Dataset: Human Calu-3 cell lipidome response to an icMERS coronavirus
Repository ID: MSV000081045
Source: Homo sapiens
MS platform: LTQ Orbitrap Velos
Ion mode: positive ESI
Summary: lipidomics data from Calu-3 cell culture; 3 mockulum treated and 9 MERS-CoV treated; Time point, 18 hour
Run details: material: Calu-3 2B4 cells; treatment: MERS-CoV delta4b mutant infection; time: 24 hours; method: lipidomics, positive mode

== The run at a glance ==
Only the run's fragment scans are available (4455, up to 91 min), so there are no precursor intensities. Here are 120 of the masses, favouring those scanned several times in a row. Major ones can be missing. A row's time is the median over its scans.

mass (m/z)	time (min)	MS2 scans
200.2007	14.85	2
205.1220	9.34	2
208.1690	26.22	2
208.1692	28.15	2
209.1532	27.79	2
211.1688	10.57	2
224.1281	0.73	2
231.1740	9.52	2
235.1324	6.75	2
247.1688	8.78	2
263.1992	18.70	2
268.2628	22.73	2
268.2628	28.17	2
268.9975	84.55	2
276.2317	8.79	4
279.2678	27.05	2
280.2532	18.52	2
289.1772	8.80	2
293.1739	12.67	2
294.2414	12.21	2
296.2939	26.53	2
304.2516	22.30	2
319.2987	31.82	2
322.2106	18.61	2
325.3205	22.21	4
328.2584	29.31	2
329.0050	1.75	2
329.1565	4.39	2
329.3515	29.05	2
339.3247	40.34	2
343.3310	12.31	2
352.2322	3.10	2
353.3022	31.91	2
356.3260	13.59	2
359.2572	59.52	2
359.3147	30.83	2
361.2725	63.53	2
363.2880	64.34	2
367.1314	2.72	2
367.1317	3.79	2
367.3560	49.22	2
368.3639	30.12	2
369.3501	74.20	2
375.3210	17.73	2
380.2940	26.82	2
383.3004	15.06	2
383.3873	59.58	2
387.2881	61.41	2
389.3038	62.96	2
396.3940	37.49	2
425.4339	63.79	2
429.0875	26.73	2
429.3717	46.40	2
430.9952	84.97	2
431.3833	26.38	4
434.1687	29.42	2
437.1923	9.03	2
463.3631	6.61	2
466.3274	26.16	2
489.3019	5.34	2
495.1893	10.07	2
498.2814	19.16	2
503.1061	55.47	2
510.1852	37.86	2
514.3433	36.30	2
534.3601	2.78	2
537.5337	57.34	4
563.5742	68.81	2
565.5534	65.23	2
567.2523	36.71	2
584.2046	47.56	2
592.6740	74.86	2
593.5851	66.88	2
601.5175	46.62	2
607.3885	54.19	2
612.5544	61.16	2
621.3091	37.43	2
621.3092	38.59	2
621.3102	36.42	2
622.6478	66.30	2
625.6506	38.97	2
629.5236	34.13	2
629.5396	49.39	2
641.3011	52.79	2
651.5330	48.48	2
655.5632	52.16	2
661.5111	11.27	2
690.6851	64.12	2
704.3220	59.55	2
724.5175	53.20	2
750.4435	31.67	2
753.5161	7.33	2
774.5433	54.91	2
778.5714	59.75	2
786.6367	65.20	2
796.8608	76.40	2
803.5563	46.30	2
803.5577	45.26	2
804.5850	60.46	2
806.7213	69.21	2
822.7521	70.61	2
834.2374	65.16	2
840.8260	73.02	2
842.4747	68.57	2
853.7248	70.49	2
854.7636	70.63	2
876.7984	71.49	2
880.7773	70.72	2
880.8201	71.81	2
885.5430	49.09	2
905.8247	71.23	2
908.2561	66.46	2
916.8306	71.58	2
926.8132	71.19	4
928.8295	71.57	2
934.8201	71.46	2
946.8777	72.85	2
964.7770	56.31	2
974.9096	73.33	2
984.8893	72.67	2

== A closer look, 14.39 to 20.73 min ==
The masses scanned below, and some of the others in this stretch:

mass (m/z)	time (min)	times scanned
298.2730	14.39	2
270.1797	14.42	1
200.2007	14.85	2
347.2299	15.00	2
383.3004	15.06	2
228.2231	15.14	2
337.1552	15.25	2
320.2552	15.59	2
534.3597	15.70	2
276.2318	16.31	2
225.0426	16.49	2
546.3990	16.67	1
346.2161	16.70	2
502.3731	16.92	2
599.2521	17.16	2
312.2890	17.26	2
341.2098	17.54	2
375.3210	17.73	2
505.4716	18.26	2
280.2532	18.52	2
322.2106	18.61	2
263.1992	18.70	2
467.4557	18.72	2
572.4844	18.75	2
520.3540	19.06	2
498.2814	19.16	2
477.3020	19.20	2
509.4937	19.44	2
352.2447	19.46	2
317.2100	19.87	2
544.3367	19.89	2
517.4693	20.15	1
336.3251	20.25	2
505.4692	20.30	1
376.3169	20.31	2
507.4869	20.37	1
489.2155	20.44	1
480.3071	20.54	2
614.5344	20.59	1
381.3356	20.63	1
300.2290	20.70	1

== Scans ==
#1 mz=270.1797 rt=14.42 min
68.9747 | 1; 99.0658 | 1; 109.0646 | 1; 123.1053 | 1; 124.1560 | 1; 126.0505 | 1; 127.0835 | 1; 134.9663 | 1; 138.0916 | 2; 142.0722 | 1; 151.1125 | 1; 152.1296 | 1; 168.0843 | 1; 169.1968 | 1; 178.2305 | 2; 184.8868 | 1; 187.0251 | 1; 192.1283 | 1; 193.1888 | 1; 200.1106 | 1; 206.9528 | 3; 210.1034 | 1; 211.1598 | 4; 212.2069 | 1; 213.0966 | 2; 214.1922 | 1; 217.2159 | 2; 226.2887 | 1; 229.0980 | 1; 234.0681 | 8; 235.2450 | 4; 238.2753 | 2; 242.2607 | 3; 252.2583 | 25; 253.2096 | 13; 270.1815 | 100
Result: Low-mass fragments fit 138.0916 C8H12NO+, 109.0646 C7H9O+.

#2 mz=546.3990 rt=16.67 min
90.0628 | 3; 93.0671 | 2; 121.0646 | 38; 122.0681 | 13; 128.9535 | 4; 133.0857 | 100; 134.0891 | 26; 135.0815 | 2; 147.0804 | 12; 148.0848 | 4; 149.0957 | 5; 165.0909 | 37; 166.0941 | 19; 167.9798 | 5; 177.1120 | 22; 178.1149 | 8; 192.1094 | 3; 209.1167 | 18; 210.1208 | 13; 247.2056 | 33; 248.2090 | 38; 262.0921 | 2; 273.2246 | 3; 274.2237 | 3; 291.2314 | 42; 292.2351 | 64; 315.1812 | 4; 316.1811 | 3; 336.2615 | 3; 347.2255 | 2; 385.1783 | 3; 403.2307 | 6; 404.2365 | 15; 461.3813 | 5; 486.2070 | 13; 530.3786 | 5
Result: C29H56NO8+; most likely C29H52O8 as [M+NH4]+. No structure assigned.
Candidates for C29H52O8 [M+NH4]+, with the chance of each: CCCCCCCCCc1ccc(OCCOCCOCCOCCOCCOCCOCCO)cc1 0.35; CCCCCCC(C)(C)c1ccc(OCCOCCOCCOCCOCCOCCOCCO)cc1 0.15; not listed 0.50
Peak assignments: 461.3813: C26H53O6+ (C3H3NO2 lost); 403.2307: C20H35O8+ (C9H21N lost); 291.2314: C19H31O2+; 247.2056: C17H27O+; 209.1167: C12H17O3+; 165.0909: C10H13O2+; 149.0957: C10H13O+; 147.0804: C10H11O+; 121.0646: C8H9O+

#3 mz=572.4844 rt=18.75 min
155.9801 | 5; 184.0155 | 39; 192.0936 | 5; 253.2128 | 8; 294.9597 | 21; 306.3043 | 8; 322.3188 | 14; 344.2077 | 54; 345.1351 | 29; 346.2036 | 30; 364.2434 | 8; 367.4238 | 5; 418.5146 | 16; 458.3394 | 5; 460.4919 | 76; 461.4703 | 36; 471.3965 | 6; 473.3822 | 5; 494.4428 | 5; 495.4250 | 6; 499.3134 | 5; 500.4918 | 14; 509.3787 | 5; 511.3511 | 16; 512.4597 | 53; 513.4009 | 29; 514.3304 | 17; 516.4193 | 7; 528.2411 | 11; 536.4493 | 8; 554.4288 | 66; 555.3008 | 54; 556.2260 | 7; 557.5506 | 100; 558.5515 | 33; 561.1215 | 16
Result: Ion formula probably C33H66NO6+. This scan alone may not settle the call.

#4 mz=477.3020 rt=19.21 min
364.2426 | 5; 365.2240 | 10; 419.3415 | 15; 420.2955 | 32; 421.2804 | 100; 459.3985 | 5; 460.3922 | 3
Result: Ion formula probably C28H44O4P+. What was isolated is the M+2 isotope of that ion.

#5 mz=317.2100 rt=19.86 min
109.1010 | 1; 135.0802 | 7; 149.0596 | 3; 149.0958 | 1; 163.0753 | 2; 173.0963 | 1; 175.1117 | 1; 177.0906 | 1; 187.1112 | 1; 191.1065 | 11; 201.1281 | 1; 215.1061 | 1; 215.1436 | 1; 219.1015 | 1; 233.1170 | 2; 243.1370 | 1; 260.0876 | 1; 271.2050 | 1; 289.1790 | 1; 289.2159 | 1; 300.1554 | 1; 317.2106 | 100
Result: Ion formula C20H29O3+; adduct and structure open.
Peak assignments: 317.2106: precursor; 289.2159: C19H29O2+ (CO lost); 289.1790: C18H25O3+ (C2H4 lost); 271.2050: C19H27O+ (CH2O2 lost); 243.1370: C16H19O2+ (C4H10O lost); 233.1170: C14H17O3+ (C6H12 lost); 219.1015: C13H15O3+ (C7H14 lost); 215.1436: C15H19O+ (C5H10O2 lost); 215.1061: C14H15O2+ (C6H14O lost); 191.1065: C12H15O2+ (C8H14O lost); 187.1112: C13H15O+ (C7H14O2 lost); 177.0906: C11H13O2+ (C9H16O lost); 175.1117: C12H15O+ (C8H14O2 lost); 173.0963: C12H13O+ (C8H16O2 lost); 163.0753: C10H11O2+ (C10H18O lost); 149.0958: C10H13O+ (C10H16O2 lost); 149.0596: C9H9O2+ (C11H20O lost); 135.0802: C9H11O+ (C11H18O2 lost); 109.1010: C8H13+

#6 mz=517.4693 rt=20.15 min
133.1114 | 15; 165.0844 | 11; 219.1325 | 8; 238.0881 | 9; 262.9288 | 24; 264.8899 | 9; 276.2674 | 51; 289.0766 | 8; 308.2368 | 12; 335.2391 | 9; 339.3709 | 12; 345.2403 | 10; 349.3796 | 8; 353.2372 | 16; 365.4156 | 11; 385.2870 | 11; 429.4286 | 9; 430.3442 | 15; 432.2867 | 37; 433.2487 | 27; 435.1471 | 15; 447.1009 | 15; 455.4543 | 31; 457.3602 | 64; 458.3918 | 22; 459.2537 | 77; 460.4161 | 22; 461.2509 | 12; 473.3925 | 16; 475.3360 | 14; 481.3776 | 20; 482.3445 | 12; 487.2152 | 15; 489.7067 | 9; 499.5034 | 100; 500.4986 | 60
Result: Ion formula probably C31H62N2NaO2+. This ion alone may not settle the call. Much of the strong signal is not assigned to this ion.

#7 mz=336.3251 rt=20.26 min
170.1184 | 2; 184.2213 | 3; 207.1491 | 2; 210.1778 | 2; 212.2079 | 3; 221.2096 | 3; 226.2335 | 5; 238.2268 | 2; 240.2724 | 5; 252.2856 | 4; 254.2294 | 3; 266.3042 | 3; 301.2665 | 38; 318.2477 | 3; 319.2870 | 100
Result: Ion formula C22H42NO+; adduct and structure open. This scan alone may not settle the call.

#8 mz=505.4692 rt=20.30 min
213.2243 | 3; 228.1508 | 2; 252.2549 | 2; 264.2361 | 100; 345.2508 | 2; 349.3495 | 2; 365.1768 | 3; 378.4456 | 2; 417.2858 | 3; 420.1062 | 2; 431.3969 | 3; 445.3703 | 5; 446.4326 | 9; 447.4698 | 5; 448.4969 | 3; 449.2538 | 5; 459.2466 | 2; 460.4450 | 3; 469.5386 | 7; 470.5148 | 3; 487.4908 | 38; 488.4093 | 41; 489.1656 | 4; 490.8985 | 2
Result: Ion formula probably C30H62N2NaO2+. This ion alone may not settle the call. Much of the strong signal is not assigned to this ion.

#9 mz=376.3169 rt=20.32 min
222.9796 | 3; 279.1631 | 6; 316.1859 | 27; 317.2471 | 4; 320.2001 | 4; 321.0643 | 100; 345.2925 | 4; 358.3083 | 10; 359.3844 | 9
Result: Ion formula probably C22H43NNaO2+. This ion alone may not settle the call.

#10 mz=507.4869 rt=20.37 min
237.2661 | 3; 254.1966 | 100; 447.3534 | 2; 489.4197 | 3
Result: Ion formula probably C32H63N2O2+. This scan alone may not settle the call.

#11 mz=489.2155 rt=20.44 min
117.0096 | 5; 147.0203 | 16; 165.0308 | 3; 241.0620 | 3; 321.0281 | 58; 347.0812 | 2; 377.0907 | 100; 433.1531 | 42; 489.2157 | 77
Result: Losses from the precursor: C4H8 to 433.1531. Ranked ion formulas (unconfirmed): C23H39O7P2+ 0.35; C28H35NaO4P+ 0.13.

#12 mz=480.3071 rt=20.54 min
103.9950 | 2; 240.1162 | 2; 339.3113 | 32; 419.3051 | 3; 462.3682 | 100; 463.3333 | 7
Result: Ion formula C23H47NO7P+; adduct and structure open. This scan alone may not settle the call. Much of the strong signal is not assigned to this ion.

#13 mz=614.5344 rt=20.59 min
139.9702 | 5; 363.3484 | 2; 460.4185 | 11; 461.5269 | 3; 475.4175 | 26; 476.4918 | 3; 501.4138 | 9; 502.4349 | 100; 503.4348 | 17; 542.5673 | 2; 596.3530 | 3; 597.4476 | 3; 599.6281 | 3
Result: Likely inorganic or metal-containing ion. This scan alone may not settle the call.

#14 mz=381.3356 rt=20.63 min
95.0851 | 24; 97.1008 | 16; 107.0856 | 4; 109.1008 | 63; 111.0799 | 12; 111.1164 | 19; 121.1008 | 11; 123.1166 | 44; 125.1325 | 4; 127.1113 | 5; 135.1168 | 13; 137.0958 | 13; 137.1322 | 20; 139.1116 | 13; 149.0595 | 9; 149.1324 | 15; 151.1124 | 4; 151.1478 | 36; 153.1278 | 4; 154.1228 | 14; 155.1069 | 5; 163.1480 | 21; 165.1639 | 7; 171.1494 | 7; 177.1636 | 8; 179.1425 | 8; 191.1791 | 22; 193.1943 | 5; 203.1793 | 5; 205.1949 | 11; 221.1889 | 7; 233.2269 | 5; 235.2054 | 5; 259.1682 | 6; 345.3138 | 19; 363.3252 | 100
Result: C24H45O3+; most likely C24H44O3 as [M+H]+. No structure assigned.
Peak assignments: 363.3252: C24H43O2+ (H2O lost); 345.3138: C24H41O+ (2 H2O lost); 235.2054: C16H27O+ (C8H18O2 lost); 233.2269: C17H29+ (C7H16O3 lost); 221.1889: C15H25O+ (C9H20O2 lost); 205.1949: C15H25+ (C9H20O3 lost); 203.1793: C15H23+; 193.1943: C14H25+ (C10H20O3 lost); 191.1791: C14H23+ (C10H22O3 lost); 179.1425: C12H19O+; 177.1636: C13H21+; 165.1639: C12H21+; 163.1480: C12H19+; 155.1069: C9H15O2+; 151.1478: C11H19+; 149.1324: C11H17+; 139.1116: C9H15O+; 137.1322: C10H17+; 137.0958: C9H13O+; 135.1168: C10H15+; 127.1113: C8H15O+; 125.1325: C9H17+; 123.1166: C9H15+; 121.1008: C9H13+; 111.1164: C8H15+; 111.0799: C7H11O+; 109.1008: C8H13+; 97.1008: C7H13+; 95.0851: C7H11+

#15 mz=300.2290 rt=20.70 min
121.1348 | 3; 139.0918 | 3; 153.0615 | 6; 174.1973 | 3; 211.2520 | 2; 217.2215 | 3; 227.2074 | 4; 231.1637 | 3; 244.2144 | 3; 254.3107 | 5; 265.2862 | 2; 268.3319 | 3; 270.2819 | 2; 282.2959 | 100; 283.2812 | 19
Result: Ion formula C18H31NNaO+; adduct and structure open. This ion alone may not settle the call.

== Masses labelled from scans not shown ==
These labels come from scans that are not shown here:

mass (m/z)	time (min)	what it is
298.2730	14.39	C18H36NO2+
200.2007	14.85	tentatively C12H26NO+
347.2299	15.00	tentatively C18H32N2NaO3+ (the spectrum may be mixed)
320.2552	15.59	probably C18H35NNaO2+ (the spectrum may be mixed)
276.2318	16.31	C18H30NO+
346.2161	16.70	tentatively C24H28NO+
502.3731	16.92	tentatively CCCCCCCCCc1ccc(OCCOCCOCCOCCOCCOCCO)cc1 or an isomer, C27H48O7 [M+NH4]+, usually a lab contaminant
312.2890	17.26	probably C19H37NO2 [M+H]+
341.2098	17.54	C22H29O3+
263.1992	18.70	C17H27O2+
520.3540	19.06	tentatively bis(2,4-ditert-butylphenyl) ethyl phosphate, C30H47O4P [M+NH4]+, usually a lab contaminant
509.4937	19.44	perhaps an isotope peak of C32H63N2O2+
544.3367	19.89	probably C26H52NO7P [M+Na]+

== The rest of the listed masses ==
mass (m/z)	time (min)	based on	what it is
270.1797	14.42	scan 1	unknown
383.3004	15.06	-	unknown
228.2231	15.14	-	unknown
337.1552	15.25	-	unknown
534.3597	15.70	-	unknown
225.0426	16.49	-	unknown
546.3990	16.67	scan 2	probably C29H52O8 [M+NH4]+
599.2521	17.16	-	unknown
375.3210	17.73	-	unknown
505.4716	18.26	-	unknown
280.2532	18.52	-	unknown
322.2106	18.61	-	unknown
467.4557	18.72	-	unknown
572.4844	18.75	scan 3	tentatively C33H66NO6+
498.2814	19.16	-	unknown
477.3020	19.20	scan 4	perhaps an isotope peak of C28H44O4P+
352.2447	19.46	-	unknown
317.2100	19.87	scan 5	C20H29O3+
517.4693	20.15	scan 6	tentatively C31H62N2NaO2+ (the spectrum may be mixed)
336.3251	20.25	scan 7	probably C22H42NO+
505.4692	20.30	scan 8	tentatively C30H62N2NaO2+ (the spectrum may be mixed)
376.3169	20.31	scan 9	tentatively C22H43NNaO2+
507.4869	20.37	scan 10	tentatively C32H63N2O2+
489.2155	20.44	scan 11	unknown
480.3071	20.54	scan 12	probably C23H47NO7P+ (the spectrum may be mixed)
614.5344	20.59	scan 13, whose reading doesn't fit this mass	unknown
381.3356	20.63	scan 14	probably C24H44O3 [M+H]+
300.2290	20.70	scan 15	probably C18H31NNaO+